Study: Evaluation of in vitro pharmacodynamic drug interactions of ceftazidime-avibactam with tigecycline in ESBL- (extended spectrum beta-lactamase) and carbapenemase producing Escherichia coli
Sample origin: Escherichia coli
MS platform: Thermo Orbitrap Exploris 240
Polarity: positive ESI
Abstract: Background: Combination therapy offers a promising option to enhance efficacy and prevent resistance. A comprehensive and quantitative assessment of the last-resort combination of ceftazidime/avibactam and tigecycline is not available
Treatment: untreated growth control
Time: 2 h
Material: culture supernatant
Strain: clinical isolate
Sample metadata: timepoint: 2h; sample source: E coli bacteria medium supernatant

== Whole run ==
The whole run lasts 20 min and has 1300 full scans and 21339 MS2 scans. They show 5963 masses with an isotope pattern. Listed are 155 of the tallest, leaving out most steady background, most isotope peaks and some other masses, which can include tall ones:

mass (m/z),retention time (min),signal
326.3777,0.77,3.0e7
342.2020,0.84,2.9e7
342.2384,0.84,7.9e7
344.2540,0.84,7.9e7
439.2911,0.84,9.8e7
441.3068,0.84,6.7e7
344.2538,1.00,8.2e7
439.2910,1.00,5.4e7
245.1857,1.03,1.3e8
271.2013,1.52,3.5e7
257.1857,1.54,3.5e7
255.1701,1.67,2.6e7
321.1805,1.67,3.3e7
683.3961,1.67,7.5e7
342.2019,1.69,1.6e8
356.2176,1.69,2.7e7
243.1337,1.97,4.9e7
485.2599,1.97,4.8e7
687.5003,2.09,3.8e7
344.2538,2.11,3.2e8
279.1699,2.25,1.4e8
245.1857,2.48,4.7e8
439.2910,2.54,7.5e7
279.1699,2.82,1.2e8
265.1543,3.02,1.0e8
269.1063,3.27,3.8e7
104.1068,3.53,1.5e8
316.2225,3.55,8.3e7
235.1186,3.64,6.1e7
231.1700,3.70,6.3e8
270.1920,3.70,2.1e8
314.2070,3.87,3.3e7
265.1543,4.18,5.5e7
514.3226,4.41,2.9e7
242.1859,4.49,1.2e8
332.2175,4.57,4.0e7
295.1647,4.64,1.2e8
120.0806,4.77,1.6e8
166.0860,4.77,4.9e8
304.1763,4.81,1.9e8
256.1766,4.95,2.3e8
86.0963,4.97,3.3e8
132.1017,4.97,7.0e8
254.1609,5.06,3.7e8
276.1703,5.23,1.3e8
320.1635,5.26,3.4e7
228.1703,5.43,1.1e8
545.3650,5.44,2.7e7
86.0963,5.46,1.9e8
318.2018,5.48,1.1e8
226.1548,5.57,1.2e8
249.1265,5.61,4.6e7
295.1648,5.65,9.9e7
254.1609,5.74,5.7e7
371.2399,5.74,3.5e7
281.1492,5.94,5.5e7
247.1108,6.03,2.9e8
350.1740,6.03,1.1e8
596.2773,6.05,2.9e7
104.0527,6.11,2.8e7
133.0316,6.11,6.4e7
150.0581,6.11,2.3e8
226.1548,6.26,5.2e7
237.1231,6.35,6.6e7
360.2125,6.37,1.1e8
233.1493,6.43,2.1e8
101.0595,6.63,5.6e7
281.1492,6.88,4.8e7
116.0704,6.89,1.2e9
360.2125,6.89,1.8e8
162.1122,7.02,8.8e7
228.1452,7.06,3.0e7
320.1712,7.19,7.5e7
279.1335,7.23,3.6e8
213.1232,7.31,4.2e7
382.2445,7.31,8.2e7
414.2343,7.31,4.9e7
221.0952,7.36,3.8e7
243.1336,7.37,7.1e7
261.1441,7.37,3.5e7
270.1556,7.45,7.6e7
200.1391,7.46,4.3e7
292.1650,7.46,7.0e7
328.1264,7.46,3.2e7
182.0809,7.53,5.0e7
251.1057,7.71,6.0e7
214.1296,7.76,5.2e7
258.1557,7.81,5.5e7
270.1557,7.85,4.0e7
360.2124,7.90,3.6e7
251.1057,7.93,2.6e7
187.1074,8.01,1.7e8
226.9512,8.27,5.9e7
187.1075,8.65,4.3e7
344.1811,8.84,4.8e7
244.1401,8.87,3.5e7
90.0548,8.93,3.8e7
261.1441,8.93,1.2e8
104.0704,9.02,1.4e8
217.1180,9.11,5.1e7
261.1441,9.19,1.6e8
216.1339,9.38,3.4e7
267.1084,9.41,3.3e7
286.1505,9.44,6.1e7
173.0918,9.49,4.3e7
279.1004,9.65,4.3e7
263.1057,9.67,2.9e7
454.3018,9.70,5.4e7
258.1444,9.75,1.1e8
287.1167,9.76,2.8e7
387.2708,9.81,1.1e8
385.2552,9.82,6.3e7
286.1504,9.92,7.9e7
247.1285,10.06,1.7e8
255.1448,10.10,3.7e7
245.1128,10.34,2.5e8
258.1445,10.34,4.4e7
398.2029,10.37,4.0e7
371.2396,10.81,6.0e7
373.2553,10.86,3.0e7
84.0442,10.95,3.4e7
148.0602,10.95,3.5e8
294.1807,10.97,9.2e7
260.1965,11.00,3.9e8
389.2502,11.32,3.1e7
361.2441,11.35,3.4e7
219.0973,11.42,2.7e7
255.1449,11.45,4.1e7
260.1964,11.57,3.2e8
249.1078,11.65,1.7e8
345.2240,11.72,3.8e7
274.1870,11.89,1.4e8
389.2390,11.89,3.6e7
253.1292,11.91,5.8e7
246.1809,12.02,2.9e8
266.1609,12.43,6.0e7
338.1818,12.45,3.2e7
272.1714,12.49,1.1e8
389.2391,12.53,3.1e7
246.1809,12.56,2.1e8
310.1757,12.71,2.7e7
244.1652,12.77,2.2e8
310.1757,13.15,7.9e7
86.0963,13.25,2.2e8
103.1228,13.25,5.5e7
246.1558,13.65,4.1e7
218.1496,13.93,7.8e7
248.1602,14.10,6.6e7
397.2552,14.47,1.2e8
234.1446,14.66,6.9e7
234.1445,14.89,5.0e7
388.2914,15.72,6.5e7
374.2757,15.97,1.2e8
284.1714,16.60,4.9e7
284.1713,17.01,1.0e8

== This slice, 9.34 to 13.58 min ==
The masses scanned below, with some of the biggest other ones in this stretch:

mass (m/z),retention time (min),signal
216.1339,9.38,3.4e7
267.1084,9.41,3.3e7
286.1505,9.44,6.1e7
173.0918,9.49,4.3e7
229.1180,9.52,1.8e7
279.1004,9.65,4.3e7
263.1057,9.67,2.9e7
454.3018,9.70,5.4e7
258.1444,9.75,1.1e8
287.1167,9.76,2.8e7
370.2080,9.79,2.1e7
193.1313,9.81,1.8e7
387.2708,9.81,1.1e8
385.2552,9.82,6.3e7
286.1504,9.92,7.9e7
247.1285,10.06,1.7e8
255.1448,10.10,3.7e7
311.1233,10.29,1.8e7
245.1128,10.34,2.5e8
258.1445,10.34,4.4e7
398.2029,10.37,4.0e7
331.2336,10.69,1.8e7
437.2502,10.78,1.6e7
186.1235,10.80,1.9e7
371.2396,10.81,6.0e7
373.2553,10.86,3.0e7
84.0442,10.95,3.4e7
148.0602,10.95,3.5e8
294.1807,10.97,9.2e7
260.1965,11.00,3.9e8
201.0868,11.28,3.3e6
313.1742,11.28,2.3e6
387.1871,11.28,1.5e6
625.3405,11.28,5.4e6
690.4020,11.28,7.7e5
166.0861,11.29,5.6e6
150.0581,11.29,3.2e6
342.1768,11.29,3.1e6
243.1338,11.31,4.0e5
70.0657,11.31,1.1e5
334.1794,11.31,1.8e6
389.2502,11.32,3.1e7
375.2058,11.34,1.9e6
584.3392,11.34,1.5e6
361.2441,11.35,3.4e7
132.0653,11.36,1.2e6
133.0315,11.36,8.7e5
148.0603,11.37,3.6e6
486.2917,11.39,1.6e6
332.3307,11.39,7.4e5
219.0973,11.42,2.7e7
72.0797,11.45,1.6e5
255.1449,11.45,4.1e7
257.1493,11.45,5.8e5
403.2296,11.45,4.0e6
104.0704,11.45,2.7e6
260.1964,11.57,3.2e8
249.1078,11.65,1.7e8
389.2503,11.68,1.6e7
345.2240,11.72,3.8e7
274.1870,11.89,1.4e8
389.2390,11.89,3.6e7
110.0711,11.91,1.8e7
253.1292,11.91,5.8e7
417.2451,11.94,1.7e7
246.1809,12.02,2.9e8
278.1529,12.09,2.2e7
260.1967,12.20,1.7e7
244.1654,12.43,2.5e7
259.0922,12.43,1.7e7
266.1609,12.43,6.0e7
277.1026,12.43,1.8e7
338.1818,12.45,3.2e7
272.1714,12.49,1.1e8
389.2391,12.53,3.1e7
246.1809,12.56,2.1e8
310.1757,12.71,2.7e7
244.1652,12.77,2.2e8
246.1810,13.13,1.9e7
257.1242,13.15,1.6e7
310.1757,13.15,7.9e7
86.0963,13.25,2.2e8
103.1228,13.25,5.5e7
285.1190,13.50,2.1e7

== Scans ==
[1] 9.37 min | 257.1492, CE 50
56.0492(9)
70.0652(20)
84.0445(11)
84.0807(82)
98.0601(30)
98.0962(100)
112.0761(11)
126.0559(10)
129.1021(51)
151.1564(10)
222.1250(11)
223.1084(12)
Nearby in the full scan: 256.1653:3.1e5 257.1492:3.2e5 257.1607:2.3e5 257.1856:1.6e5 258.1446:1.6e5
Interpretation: C12H21N2O4+; most likely C12H20N2O4 as [M+H]+. No structure assigned. (p = 0.71) Likely class: Carboxylic acids and derivatives. The spectrum may be mixed.
Assigned peaks:
m/z 223.1084 C11H15N2O3+
m/z 129.1021 C6H13N2O+ loss of C6H8O3
m/z 112.0761 C6H10NO+ loss of C6H11NO3
m/z 98.0962 C6H12N+ loss of C6H9NO4
m/z 98.0601 C5H8NO+ loss of C7H13NO3
m/z 84.0807 C5H10N+ loss of C7H11NO4
m/z 84.0445 C4H6NO+ loss of C8H15NO3
m/z 70.0652 C4H8N+ loss of C8H13NO4
m/z 56.0492 C3H6N+
Candidates for C12H20N2O4 [M+H]+, with the chance of each:
CCC(C)C(NC(=O)CN1CCCC1=O)C(=O)O: 10%
CC(C)CC(NC(=O)C1CCCN1C=O)C(=O)O (in silico): 6%
CCC(C)C(NC(=O)C1CCCN1C=O)C(=O)O (in silico): 5%
CC(C)CC(NC(=O)CN1CCCC1=O)C(=O)O: 3%
not listed: 76%

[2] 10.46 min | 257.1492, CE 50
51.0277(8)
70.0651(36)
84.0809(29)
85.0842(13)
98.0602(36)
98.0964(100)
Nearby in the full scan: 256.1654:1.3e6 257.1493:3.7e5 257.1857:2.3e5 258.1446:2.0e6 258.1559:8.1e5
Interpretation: C12H21N2O4+; most likely C12H20N2O4 as [M+H]+. No structure assigned. (p = 0.74) Likely class: Carboxylic acids and derivatives. The spectrum may be mixed.
Assigned peaks:
m/z 98.0964 C6H12N+ loss of C6H9NO4
m/z 98.0602 C5H8NO+ loss of C7H13NO3
m/z 84.0809 C5H10N+ loss of C7H11NO4
m/z 70.0651 C4H8N+ loss of C8H13NO4
Candidates for C12H20N2O4 [M+H]+, with the chance of each:
CCC(C)C(NC(=O)CN1CCCC1=O)C(=O)O: 10%
CC(C)CC(NC(=O)C1CCCN1C=O)C(=O)O (in silico): 6%
CCC(C)C(NC(=O)C1CCCN1C=O)C(=O)O (in silico): 5%
CC(C)CC(NC(=O)CN1CCCC1=O)C(=O)O: 3%
not listed: 76%

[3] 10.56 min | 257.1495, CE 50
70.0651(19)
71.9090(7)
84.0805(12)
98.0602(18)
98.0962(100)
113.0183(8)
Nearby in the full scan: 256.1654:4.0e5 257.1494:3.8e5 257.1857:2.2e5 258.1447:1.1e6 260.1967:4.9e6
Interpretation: C12H21N2O4+; most likely C12H20N2O4 as [M+H]+. No structure assigned. (p = 0.74). Likely class: Carboxylic acids and derivatives.
Assigned peaks:
m/z 98.0962 C6H12N+ loss of C6H9NO4
m/z 98.0602 C5H8NO+ loss of C7H13NO3
m/z 84.0805 C5H10N+ loss of C7H11NO4
m/z 70.0651 C4H8N+ loss of C8H13NO4
Candidates for C12H20N2O4 [M+H]+, with the chance of each:
CCC(C)C(NC(=O)CN1CCCC1=O)C(=O)O: 10%
CC(C)CC(NC(=O)C1CCCN1C=O)C(=O)O (in silico): 6%
CCC(C)C(NC(=O)C1CCCN1C=O)C(=O)O (in silico): 5%
CC(C)CC(NC(=O)CN1CCCC1=O)C(=O)O: 3%
not listed: 76%

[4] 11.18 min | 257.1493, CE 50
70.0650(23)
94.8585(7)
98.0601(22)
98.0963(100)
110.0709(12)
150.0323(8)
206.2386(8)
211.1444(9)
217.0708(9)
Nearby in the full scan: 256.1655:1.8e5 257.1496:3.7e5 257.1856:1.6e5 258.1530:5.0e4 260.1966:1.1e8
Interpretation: C12H21N2O4+; most likely C12H20N2O4 as [M+H]+. No structure assigned. (p = 0.72). Likely class: Carboxylic acids and derivatives.
Assigned peaks:
m/z 211.1444 C11H19N2O2+ loss of CH2O2
m/z 98.0963 C6H12N+ loss of C6H9NO4
m/z 98.0601 C5H8NO+ loss of C7H13NO3
m/z 70.0650 C4H8N+ loss of C8H13NO4
Candidates for C12H20N2O4 [M+H]+, with the chance of each:
CCC(C)C(NC(=O)CN1CCCC1=O)C(=O)O: 10%
CC(C)CC(NC(=O)C1CCCN1C=O)C(=O)O (in silico): 6%
CCC(C)C(NC(=O)C1CCCN1C=O)C(=O)O (in silico): 5%
CC(C)CC(NC(=O)CN1CCCC1=O)C(=O)O: 3%
not listed: 76%

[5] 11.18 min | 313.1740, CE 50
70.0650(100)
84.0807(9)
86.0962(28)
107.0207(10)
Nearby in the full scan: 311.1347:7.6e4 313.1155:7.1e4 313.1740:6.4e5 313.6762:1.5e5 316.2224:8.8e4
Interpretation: Best ion formula, uncertain: C13H26N2NaO5+. This ion alone may not settle the call. (p = 0.76).
Assigned peaks:
m/z 107.0207 C3H4N2NaO+
m/z 86.0962 C5H12N+
m/z 84.0807 C5H10N+
m/z 70.0650 C4H8N+

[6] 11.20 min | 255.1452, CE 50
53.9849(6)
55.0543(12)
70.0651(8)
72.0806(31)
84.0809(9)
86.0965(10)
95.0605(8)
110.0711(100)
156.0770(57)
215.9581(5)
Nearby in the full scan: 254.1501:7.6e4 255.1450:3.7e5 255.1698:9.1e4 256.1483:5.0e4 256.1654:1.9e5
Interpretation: Ion formula C11H19N4O3+; adduct and structure open. (p = 1.00). Likely class: Carboxylic acids and derivatives.
Assigned peaks:
m/z 156.0770 C6H10N3O2+ loss of C5H9NO
m/z 110.0711 C5H8N3+ loss of C6H11NO3
m/z 95.0605 C5H7N2+ loss of C6H12N2O3
m/z 86.0965 C5H12N+ loss of C6H7N3O3
m/z 84.0809 C5H10N+ loss of C6H9N3O3
m/z 72.0806 C4H10N+ loss of C7H9N3O3
m/z 70.0651 C4H8N+ loss of C7H11N3O3
m/z 55.0543 C4H7+

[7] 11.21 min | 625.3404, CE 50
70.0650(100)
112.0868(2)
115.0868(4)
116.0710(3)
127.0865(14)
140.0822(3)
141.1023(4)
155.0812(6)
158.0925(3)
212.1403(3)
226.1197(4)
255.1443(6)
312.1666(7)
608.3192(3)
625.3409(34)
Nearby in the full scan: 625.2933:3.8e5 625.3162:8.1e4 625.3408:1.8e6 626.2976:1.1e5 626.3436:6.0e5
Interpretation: C26H45N10O8+; most likely C26H44N10O8 as [M+H]+. No structure assigned. (p = 0.95). Likely class: Polypeptides.
Assigned peaks:
m/z 625.3409 C26H45N10O8+ (precursor)
m/z 312.1666 C13H22N5O4+
m/z 155.0812 C7H11N2O2+
m/z 127.0865 C6H11N2O+
m/z 115.0868 C5H11N2O+
m/z 70.0650 C4H8N+

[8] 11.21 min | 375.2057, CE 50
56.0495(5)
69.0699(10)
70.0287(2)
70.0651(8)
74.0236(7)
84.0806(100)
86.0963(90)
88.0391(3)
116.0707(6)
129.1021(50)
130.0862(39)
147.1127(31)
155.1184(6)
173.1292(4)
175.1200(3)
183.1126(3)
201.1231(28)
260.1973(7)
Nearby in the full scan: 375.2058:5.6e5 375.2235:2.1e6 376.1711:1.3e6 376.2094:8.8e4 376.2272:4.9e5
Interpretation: C16H31N4O4S+; most likely C16H30N4O4S as [M+H]+. No structure assigned. (p = 0.92) Likely class: Carboxylic acids and derivatives. This scan alone may not settle the call. The spectrum may be mixed.
Assigned peaks:
m/z 260.1973 C12H26N3O3+ loss of C4H5NOS
m/z 201.1231 C9H17N2O3+ loss of C7H14N2OS
m/z 173.1292 C8H17N2O2+
m/z 155.1184 C8H15N2O+
m/z 147.1127 C6H15N2O2+
m/z 130.0862 C6H12NO2+
m/z 129.1021 C6H13N2O+
m/z 116.0707 C5H10NO2+
m/z 86.0963 C5H12N+
m/z 84.0806 C5H10N+
m/z 74.0236 C2H4NO2+
m/z 70.0651 C4H8N+
m/z 69.0699 C5H9+
m/z 56.0495 C3H6N+
Candidates for C16H30N4O4S [M+H]+, with the chance of each:
Met-Lys-Pro, CSCCC(N)C(=O)NC(CCCCN)C(=O)N1CCCC1C(=O)O: 39%
not listed: 61%

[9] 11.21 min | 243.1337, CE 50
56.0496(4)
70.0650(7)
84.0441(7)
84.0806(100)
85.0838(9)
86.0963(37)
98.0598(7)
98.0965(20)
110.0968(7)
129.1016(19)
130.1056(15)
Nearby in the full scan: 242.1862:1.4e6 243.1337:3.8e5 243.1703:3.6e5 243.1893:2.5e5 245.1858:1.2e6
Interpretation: Ion formula C11H19N2O4+; adduct and structure open. Possibly formed in the source. (p = 0.95).
Assigned peaks:
m/z 129.1016 C6H13N2O+ loss of C5H6O3
m/z 110.0968 C7H12N+ loss of C4H7NO4
m/z 98.0965 C6H12N+ loss of C5H7NO4
m/z 98.0598 C5H8NO+ loss of C6H11NO3
m/z 86.0963 C5H12N+ loss of C6H7NO4
m/z 84.0806 C5H10N+ loss of C6H9NO4
m/z 84.0441 C4H6NO+ loss of C7H13NO3
m/z 70.0650 C4H8N+ loss of C7H11NO4

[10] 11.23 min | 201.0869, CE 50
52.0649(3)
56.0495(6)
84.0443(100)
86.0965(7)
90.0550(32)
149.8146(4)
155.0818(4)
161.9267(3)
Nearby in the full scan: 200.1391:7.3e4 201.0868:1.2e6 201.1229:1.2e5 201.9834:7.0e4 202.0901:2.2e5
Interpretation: Ion formula C8H13N2O4+; adduct and structure open. (p = 1.00). Likely class: Carboxylic acids and derivatives.
Assigned peaks:
m/z 90.0550 C3H8NO2+ loss of C5H5NO2
m/z 86.0965 C5H12N+ loss of C3HNO4
m/z 84.0443 C4H6NO+ loss of C4H7NO3
m/z 56.0495 C3H6N+ loss of C5H7NO4
Candidates, with the chance of each:
2-[[(2S)-5-oxopyrrolidine-2-carbonyl]amino]propanoic acid, CC(NC(=O)C1CCC(=O)N1)C(=O)O as [M+H]+: 39%
r-glutamyl alanine, CC(NC(=O)C(N)CCC(=O)O)C(=O)O as [M+H-H2O]+: 10%
not listed: 51%

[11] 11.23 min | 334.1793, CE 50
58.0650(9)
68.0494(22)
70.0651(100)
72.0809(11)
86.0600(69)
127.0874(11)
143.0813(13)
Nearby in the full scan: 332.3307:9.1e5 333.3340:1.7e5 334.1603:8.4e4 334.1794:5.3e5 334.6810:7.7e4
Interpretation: Tentative formulas, best first: C22H24NO2+, score 0.81; C14H28N3O4S+, score 0.17. If right, neutral C22H23NO2, [M+H]+. Assuming C22H24NO2+: assigned ions: 86.0600 C4H8NO+, 72.0809 C4H10N+, 70.0651 C4H8N+, 68.0494 C4H6N+, 58.0650 C3H8N+. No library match.

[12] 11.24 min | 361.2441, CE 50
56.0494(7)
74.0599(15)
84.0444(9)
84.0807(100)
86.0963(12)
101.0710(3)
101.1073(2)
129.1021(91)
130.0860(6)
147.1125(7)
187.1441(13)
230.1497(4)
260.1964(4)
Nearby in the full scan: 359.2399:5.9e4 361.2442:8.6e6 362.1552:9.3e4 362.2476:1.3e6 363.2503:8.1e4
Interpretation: C16H33N4O5+; most likely C16H32N4O5 as [M+H]+. No structure assigned. (p = 1.00). Likely class: Polypeptides.
Assigned peaks:
m/z 260.1964 C12H26N3O3+ loss of C4H7NO2
m/z 187.1441 C9H19N2O2+ loss of C7H14N2O3
m/z 147.1125 C6H15N2O2+
m/z 130.0860 C6H12NO2+
m/z 129.1021 C6H13N2O+
m/z 86.0963 C5H12N+
m/z 84.0807 C5H10N+
m/z 84.0444 C4H6NO+
m/z 74.0599 C3H8NO+
m/z 56.0494 C3H6N+
Candidates for C16H32N4O5 [M+H]+, with the chance of each:
Thr-Lys-Leu, CC(C)CC(NC(=O)C(CCCCN)NC(=O)C(N)C(C)O)C(=O)O: 27%
Thr-Lys-Ile, CCC(C)C(NC(=O)C(CCCCN)NC(=O)C(N)C(C)O)C(=O)O: 5%
not listed: 68%

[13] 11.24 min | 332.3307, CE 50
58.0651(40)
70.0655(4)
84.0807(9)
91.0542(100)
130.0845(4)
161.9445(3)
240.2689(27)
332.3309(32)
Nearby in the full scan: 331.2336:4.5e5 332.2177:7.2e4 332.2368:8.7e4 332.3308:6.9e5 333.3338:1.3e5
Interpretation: Ion formula C23H42N+; adduct and structure open. (p = 1.00). Likely class: Benzene and substituted derivatives.
Assigned peaks:
m/z 332.3309 C23H42N+ (precursor)
m/z 240.2689 C16H34N+ loss of C7H8
m/z 91.0542 C7H7+
m/z 84.0807 C5H10N+
m/z 58.0651 C3H8N+

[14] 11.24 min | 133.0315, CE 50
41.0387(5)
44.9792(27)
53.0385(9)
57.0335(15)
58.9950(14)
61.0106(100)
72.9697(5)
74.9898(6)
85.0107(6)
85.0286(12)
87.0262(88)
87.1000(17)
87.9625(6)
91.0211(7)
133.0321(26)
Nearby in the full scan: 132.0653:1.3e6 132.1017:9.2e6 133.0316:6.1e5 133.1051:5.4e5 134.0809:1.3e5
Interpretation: Ion formula C5H9O2S+; adduct and structure open. (p = 1.00).
Assigned peaks:
m/z 133.0321 C5H9O2S+ (precursor)
m/z 91.0211 C3H7OS+ loss of C2H2O
m/z 87.0262 C4H7S+ loss of CH2O2
m/z 85.0286 C4H5O2+ loss of CH4S
m/z 85.0107 C4H5S+ loss of CH4O2
m/z 74.9898 C2H3OS+ loss of C3H6O
m/z 61.0106 C2H5S+ loss of C3H4O2
m/z 58.9950 C2H3S+ loss of C3H6O2
m/z 57.0335 C3H5O+ loss of C2H4OS
m/z 53.0385 C4H5+ loss of CH4O2S
m/z 44.9792 CHS+ loss of C4H8O2
m/z 41.0387 C3H5+ loss of C2H4O2S

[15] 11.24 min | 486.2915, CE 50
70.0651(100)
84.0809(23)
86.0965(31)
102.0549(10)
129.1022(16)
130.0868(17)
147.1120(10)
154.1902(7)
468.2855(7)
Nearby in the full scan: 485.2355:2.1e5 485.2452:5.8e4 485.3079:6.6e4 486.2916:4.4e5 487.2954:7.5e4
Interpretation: C22H40N5O7+; most likely C22H39N5O7 as [M+H]+. No structure assigned. (p = 0.97). Likely class: Polypeptides.
Assigned peaks:
m/z 147.1120 C6H15N2O2+
m/z 130.0868 C6H12NO2+
m/z 129.1022 C6H13N2O+
m/z 102.0549 C4H8NO2+
m/z 86.0965 C5H12N+
m/z 84.0809 C5H10N+
m/z 70.0651 C4H8N+

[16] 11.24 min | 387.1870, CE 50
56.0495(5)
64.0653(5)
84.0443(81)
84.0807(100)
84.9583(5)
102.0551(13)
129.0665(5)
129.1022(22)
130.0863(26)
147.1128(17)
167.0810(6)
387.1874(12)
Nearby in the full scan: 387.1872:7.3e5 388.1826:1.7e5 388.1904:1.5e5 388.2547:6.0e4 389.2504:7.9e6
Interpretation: C16H27N4O7+; most likely C16H28N4O8 as [M+H-H2O]+. No structure assigned. (p = 0.86).
Assigned peaks:
m/z 387.1874 C16H27N4O7+ (precursor)
m/z 167.0810 C8H11N2O2+
m/z 147.1128 C6H15N2O2+
m/z 130.0863 C6H12NO2+
m/z 129.1022 C6H13N2O+
m/z 129.0665 C5H9N2O2+
m/z 102.0551 C4H8NO2+
m/z 84.0807 C5H10N+
m/z 84.0443 C4H6NO+
m/z 56.0495 C3H6N+
Candidates, with the chance of each:
NCCCCC(NC(=O)C1CCC(=O)N1)C(=O)NC(CCC(=O)O)C(=O)O as [M+H]+ (in silico): 7%
PyroGlu-Glu-Lys, NCCCCC(NC(=O)C(CCC(=O)O)NC(=O)C1CCC(=O)N1)C(=O)O as [M+H]+: 4%
Glu-Lys-Glu, NCCCCC(NC(=O)C(N)CCC(=O)O)C(=O)NC(CCC(=O)O)C(=O)O as [M+H-H2O]+: 3%
not listed: 86%

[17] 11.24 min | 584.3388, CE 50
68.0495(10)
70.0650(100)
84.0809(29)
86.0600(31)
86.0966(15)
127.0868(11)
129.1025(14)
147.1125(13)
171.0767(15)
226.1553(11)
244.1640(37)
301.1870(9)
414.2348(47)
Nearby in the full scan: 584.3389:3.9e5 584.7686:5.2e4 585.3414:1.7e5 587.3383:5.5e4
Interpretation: C26H46N7O8+; most likely C26H45N7O8 as [M+H]+. No structure assigned. (p = 0.99).
Assigned peaks:
m/z 414.2348 C18H32N5O6+ loss of C8H14N2O2
m/z 301.1870 C13H25N4O4+
m/z 226.1553 C11H20N3O2+
m/z 171.0767 C7H11N2O3+
m/z 147.1125 C6H15N2O2+
m/z 129.1025 C6H13N2O+
m/z 127.0868 C6H11N2O+
m/z 86.0966 C5H12N+
m/z 86.0600 C4H8NO+
m/z 84.0809 C5H10N+
m/z 70.0650 C4H8N+
m/z 68.0495 C4H6N+

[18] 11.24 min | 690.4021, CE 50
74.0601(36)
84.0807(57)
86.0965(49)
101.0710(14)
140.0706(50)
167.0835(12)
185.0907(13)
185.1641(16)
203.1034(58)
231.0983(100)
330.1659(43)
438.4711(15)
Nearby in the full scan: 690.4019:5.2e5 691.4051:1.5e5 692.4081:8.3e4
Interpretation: C30H56N7O11+; most likely C30H55N7O11 as [M+H]+. No structure assigned. (p = 0.86). Likely class: Carboxylic acids and derivatives.
Assigned peaks:
m/z 330.1659 C14H24N3O6+
m/z 185.1641 C10H21N2O+
m/z 185.0907 C6H11N5O2+•
m/z 140.0706 C7H10NO2+
m/z 101.0710 C4H9N2O+
m/z 86.0965 C5H12N+
m/z 84.0807 C5H10N+
m/z 74.0601 C3H8NO+

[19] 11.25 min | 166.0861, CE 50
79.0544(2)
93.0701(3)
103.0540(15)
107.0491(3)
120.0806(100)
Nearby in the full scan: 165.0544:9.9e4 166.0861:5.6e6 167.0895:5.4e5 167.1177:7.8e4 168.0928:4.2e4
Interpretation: Neutral formula C9H11NO2 ([M+H]+); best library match Phenylalanine, SMILES NC(Cc1ccccc1)C(=O)O. Class: Organic acids and derivatives / Carboxylic acids and derivatives.
Assigned peaks:
m/z 120.0806 C8H10N+ loss of CH2O2
m/z 107.0491 C7H7O+ loss of C2H5NO
m/z 103.0540 C8H7+ loss of CH5NO2
m/z 93.0701 C7H9+ loss of C2H3NO2
m/z 79.0544 C6H7+ loss of C3H5NO2

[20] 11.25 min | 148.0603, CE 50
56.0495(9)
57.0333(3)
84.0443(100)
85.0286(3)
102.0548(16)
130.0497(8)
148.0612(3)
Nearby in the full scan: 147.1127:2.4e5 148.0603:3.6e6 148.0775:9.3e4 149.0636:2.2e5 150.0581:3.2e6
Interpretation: Level 2: glutamic acid | C5H9NO4 | [M+H]+ | O=C(O)C(N)CCC(=O)O. Belongs to Organic acids and derivatives / Carboxylic acids and derivatives.
Assigned peaks:
m/z 148.0612 C5H10NO4+ (precursor)
m/z 130.0497 C5H8NO3+ loss of H2O
m/z 102.0548 C4H8NO2+ loss of CH2O2
m/z 85.0286 C4H5O2+ loss of CH5NO2
m/z 84.0443 C4H6NO+ loss of CH2O2 + H2O
m/z 56.0495 C3H6N+ loss of C2H4O4

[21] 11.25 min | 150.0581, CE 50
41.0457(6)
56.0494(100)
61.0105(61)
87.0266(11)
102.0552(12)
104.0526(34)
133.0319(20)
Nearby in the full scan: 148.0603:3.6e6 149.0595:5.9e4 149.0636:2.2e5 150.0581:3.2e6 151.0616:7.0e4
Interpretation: C5H11NO2S, seen as [M+H]+. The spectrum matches Methionine, CSCCC(N)C(=O)O (MSI level 2). Compound class: Organic acids and derivatives / Carboxylic acids and derivatives.
Assigned peaks:
m/z 133.0319 C5H9O2S+ loss of NH3
m/z 104.0526 C4H10NS+ loss of CH2O2
m/z 102.0552 C4H8NO2+ loss of CH4S
m/z 87.0266 C4H7S+ loss of CH5NO2
m/z 61.0105 C2H5S+ loss of C3H7NO2
m/z 56.0494 C3H6N+ loss of C2H6O2S

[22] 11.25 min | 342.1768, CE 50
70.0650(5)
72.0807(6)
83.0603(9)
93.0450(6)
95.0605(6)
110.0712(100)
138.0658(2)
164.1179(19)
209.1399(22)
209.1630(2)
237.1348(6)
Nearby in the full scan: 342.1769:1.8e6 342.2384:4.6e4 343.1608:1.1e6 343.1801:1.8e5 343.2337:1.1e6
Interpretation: C14H24N5O5+; most likely C14H23N5O5 as [M+H]+. No structure assigned. (p = 1.00). Likely class: Polypeptides.
Assigned peaks:
m/z 237.1348 C11H17N4O2+ loss of C3H7NO3
m/z 209.1399 C10H17N4O+ loss of C4H7NO4
m/z 164.1179 C9H14N3+ loss of C5H10N2O5
m/z 110.0712 C5H8N3+
m/z 95.0605 C5H7N2+
m/z 93.0450 C5H5N2+
m/z 83.0603 C4H7N2+
m/z 72.0807 C4H10N+
m/z 70.0650 C4H8N+
Candidates for C14H23N5O5 [M+H]+, with the chance of each:
CC(C)C(NC(=O)C(N)Cc1cnc[nH]1)C(=O)NC(CO)C(=O)O: 48%
not listed: 52%

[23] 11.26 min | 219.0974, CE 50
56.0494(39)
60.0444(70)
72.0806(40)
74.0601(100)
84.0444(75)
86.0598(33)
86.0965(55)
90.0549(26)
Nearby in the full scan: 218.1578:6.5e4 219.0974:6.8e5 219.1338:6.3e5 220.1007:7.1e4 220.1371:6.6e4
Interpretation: C8H15N2O5+; most likely C8H14N2O5 as [M+H]+. No structure assigned. (p = 0.99). Likely class: Carboxylic acids and derivatives.
Assigned peaks:
m/z 90.0549 C3H8NO2+ loss of C5H7NO3
m/z 86.0965 C5H12N+ loss of C3H3NO5
m/z 86.0598 C4H8NO+ loss of C4H7NO4
m/z 84.0444 C4H6NO+ loss of C4H9NO4
m/z 74.0601 C3H8NO+ loss of C5H7NO4
m/z 72.0806 C4H10N+ loss of C4H5NO5
m/z 60.0444 C2H6NO+ loss of C6H9NO4
m/z 56.0494 C3H6N+ loss of C5H9NO5

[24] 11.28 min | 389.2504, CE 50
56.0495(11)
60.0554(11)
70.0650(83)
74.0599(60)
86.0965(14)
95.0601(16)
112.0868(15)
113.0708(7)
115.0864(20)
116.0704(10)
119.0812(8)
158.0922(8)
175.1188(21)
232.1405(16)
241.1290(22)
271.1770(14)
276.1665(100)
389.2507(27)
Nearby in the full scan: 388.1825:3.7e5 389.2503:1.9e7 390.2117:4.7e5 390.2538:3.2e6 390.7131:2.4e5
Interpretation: [M+H]+ of C16H32N6O5; a weak lead is threonylisoleucylarginine, CCC(C)C(NC(=O)C(N)C(C)O)C(=O)NC(CCCN=C(N)N)C(=O)O or something close to it. (p = 0.51). Likely class: Polypeptides.
Assigned peaks:
m/z 389.2507 C16H33N6O5+ (precursor)
m/z 276.1665 C10H22N5O4+ loss of C6H11NO
m/z 271.1770 C12H23N4O3+ loss of C4H10N2O2
m/z 241.1290 C10H17N4O3+ loss of C6H16N2O2
m/z 232.1405 C8H18N5O3+ loss of C8H15NO2
m/z 175.1188 C6H15N4O2+
m/z 158.0922 C6H12N3O2+
m/z 119.0812 C4H11N2O2+
m/z 116.0704 C5H10NO2+
m/z 115.0864 C5H11N2O+
m/z 113.0708 C5H9N2O+
m/z 112.0868 C5H10N3+
m/z 95.0601 C5H7N2+
m/z 86.0965 C5H12N+
m/z 74.0599 C3H8NO+
m/z 70.0650 C4H8N+
m/z 56.0495 C3H6N+

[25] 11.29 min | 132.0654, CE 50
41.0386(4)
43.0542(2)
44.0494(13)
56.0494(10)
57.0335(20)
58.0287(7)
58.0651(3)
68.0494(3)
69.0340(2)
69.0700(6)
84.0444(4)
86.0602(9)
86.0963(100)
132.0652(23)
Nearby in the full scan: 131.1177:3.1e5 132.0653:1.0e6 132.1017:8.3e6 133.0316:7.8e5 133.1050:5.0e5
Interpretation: Ion formula C5H10NO3+; adduct and structure open. Some main peaks are unassigned, so the spectrum may be mixed. The spectrum may be mixed.

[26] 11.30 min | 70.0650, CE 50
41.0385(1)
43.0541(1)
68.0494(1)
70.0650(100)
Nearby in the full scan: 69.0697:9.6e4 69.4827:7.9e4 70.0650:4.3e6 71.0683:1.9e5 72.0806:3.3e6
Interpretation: Elutes with scan 24, which has this ion among its fragments, so it may be a piece formed before the scan. From this scan alone: Ion formula C4H8N+; adduct and structure open. Possibly formed in the source. (p = 0.99).
Assigned peaks:
m/z 70.0650 C4H8N+ (precursor)
m/z 43.0541 C3H7+ loss of HCN
m/z 41.0385 C3H5+ loss of CH3N

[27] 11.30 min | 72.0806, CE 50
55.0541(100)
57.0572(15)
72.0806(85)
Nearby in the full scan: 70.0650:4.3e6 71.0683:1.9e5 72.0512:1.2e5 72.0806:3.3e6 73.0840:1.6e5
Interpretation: Ion formula C4H10N+; adduct and structure open. Possibly formed in the source. (p = 1.00).
Assigned peaks:
m/z 72.0806 C4H10N+ (precursor)
m/z 55.0541 C4H7+ loss of NH3

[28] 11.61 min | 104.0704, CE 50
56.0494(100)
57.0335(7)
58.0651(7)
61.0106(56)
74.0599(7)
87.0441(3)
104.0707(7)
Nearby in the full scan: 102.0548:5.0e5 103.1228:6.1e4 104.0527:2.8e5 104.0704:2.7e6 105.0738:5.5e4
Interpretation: C4H10NO2+; most likely C4H9NO2 as [M+H]+. No structure assigned. (p = 0.86).
Assigned peaks:
m/z 104.0707 C4H10NO2+ (precursor)
m/z 74.0599 C3H8NO+ loss of CH2O
m/z 58.0651 C3H8N+ loss of CH2O2
m/z 57.0335 C3H5O+ loss of CH5NO
m/z 56.0494 C3H6N+ loss of CH4O2
Candidates for C4H9NO2 [M+H]+, with the chance of each:
(3-aminooxetan-3-yl)methanol, NC1(CO)COC1: 11%
not listed: 89%

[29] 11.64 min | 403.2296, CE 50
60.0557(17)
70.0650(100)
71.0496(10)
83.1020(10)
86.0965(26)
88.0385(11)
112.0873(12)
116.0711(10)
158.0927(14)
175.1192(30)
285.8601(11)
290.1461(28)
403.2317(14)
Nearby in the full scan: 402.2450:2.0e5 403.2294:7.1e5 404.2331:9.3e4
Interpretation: [M+H]+ of C16H30N6O6; a weak lead is leucylaspartylarginine, CC(C)CC(N)C(=O)NC(CC(=O)O)C(=O)NC(CCCN=C(N)N)C(=O)O or something close to it. (p = 0.52). Likely class: Polypeptides.
Assigned peaks:
m/z 403.2317 C16H31N6O6+ (precursor)
m/z 290.1461 C10H20N5O5+ loss of C6H11NO
m/z 175.1192 C6H15N4O2+
m/z 158.0927 C6H12N3O2+
m/z 116.0711 C5H10NO2+
m/z 112.0873 C5H10N3+
m/z 88.0385 C3H6NO2+
m/z 86.0965 C5H12N+
m/z 71.0496 C4H7O+
m/z 70.0650 C4H8N+

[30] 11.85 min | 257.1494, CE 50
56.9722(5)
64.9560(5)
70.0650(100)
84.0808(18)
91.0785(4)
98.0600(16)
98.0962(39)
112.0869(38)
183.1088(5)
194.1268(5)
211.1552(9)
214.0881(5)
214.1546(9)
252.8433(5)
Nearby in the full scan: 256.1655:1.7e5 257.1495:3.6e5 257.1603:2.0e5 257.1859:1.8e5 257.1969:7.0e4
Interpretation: C12H21N2O4+; most likely C12H20N2O4 as [M+H]+. No structure assigned. (p = 0.75) Likely class: Carboxylic acids and derivatives. The spectrum may be mixed.
Assigned peaks:
m/z 98.0962 C6H12N+ loss of C6H9NO4
m/z 98.0600 C5H8NO+ loss of C7H13NO3
m/z 84.0808 C5H10N+ loss of C7H11NO4
m/z 70.0650 C4H8N+ loss of C8H13NO4
Candidates for C12H20N2O4 [M+H]+, with the chance of each:
CCC(C)C(NC(=O)C1CCCN1C=O)C(=O)O (in silico): 8%
CC(C)CC(NC(=O)C1CCCN1C=O)C(=O)O (in silico): 7%
not listed: 85%

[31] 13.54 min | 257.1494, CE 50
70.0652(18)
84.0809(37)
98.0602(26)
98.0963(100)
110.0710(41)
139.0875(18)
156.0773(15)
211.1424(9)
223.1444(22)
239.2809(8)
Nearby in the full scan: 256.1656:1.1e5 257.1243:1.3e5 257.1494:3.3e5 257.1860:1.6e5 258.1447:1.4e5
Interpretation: C12H21N2O4+; most likely C12H20N2O4 as [M+H]+. No structure assigned. (p = 0.71) Likely class: Carboxylic acids and derivatives. The spectrum may be mixed.
Assigned peaks:
m/z 98.0963 C6H12N+ loss of C6H9NO4
m/z 98.0602 C5H8NO+ loss of C7H13NO3
m/z 84.0809 C5H10N+ loss of C7H11NO4
m/z 70.0652 C4H8N+ loss of C8H13NO4
Candidates for C12H20N2O4 [M+H]+, with the chance of each:
CCC(C)C(NC(=O)CN1CCCC1=O)C(=O)O: 10%
CC(C)CC(NC(=O)C1CCCN1C=O)C(=O)O (in silico): 6%
CCC(C)C(NC(=O)C1CCCN1C=O)C(=O)O (in silico): 5%
CC(C)CC(NC(=O)CN1CCCC1=O)C(=O)O: 3%
not listed: 76%

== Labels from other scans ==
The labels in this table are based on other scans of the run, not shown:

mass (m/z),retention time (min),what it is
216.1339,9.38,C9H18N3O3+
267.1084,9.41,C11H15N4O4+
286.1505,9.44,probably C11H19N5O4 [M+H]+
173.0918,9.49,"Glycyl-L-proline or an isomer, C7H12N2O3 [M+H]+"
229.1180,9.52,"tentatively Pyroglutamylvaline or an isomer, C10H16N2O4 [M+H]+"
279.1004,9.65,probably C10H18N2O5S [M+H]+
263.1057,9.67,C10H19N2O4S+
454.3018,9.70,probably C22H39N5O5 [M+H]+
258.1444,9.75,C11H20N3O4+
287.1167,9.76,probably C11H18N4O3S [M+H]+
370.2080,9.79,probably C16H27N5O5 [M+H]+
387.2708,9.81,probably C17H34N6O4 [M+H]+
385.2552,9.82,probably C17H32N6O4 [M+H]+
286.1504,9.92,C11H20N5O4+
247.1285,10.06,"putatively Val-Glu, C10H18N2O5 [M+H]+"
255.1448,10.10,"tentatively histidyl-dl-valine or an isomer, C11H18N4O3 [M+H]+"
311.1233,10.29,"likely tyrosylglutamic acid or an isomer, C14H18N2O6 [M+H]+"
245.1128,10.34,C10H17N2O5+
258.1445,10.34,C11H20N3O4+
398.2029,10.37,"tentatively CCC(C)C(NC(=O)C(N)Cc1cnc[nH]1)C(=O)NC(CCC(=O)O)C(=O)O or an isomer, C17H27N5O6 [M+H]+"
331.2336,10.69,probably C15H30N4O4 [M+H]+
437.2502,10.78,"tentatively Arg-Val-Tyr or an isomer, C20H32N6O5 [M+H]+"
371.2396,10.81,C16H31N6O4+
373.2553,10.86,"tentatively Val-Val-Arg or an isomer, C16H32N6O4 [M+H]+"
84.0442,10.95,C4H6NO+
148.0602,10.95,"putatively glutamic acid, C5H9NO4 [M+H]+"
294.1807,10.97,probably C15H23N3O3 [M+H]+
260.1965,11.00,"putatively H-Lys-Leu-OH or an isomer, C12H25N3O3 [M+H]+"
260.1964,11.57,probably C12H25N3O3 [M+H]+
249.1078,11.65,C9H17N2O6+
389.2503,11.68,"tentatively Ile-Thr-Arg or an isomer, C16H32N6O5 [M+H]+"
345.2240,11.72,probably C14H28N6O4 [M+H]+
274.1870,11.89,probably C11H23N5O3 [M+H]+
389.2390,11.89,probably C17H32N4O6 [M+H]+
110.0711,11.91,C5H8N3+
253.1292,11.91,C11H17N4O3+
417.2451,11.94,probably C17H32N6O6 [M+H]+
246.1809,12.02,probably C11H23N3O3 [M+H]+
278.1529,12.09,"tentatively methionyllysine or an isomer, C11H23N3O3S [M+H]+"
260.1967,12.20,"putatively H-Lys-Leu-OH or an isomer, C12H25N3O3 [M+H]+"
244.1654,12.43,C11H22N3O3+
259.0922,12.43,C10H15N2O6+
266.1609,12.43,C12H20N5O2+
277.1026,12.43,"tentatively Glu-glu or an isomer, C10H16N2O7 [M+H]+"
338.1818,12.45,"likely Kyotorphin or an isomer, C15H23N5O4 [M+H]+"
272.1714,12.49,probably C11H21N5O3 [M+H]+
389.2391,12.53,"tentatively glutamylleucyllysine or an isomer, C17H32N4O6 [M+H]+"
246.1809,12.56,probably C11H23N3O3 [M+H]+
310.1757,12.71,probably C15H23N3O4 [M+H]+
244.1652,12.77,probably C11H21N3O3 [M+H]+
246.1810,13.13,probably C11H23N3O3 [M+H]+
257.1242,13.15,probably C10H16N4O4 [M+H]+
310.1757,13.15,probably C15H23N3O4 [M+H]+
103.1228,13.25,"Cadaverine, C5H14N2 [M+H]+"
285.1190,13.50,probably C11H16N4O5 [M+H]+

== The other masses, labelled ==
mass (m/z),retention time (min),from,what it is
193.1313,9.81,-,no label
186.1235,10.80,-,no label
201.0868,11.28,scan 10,C8H13N2O4+
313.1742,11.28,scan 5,tentatively C13H26N2NaO5+
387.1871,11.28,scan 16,probably C16H28N4O8 [M+H-H2O]+
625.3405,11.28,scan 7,probably C26H44N10O8 [M+H]+
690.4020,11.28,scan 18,probably C30H55N7O11 [M+H]+
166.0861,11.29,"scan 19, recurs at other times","putatively Phenylalanine, C9H11NO2 [M+H]+ (perhaps background, or a peak's tail)"
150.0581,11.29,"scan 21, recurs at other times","putatively Methionine, C5H11NO2S [M+H]+ (perhaps background, or a peak's tail)"
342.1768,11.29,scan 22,probably C14H23N5O5 [M+H]+
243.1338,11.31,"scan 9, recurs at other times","C11H19N2O4+ (perhaps background, or a peak's tail)"
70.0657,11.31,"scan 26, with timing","C4H8N+, probably an in-source fragment of the molecule that gives 389.2502 (tentatively threonylisoleucylarginine or an isomer)"
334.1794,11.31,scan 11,no label
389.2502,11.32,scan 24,"tentatively threonylisoleucylarginine or an isomer, C16H32N6O5 [M+H]+"
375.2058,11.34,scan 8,probably C16H30N4O4S [M+H]+ (the spectrum may be mixed)
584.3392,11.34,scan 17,probably C26H45N7O8 [M+H]+
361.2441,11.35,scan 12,probably C16H32N4O5 [M+H]+
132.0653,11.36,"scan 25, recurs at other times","probably C5H10NO3+ (the spectrum may be mixed) (perhaps background, or a peak's tail)"
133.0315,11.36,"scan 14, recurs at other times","C5H9O2S+ (perhaps background, or a peak's tail)"
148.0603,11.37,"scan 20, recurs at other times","putatively glutamic acid, C5H9NO4 [M+H]+ (perhaps background, or a peak's tail)"
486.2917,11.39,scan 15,probably C22H39N5O7 [M+H]+
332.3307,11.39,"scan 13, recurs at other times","C23H42N+ (perhaps background, or a peak's tail)"
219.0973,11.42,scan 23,probably C8H14N2O5 [M+H]+
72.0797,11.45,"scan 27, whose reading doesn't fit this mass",no label
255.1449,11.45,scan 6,C11H19N4O3+
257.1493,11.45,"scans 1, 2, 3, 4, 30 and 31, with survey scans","probably an isotope peak of 255.1449, and not the ion that its scan alone suggests"
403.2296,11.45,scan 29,"tentatively leucylaspartylarginine or an isomer, C16H30N6O6 [M+H]+"
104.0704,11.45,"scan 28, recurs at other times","probably C4H9NO2 [M+H]+ (perhaps background, or a peak's tail)"
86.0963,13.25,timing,probably [M+H-NH3]+ of the molecule that gives 103.1228 (Cadaverine)

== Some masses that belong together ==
- At 11.32 min, 2 masses probably come from one molecule, tentatively threonylisoleucylarginine or an isomer (C16H32N6O5): 389.2502 [M+H]+ and 70.0657 fragment.
- At 13.25 min, 2 masses probably come from one molecule, Cadaverine (C5H14N2): 103.1228 [M+H]+ and 86.0963 [M+H-NH3]+.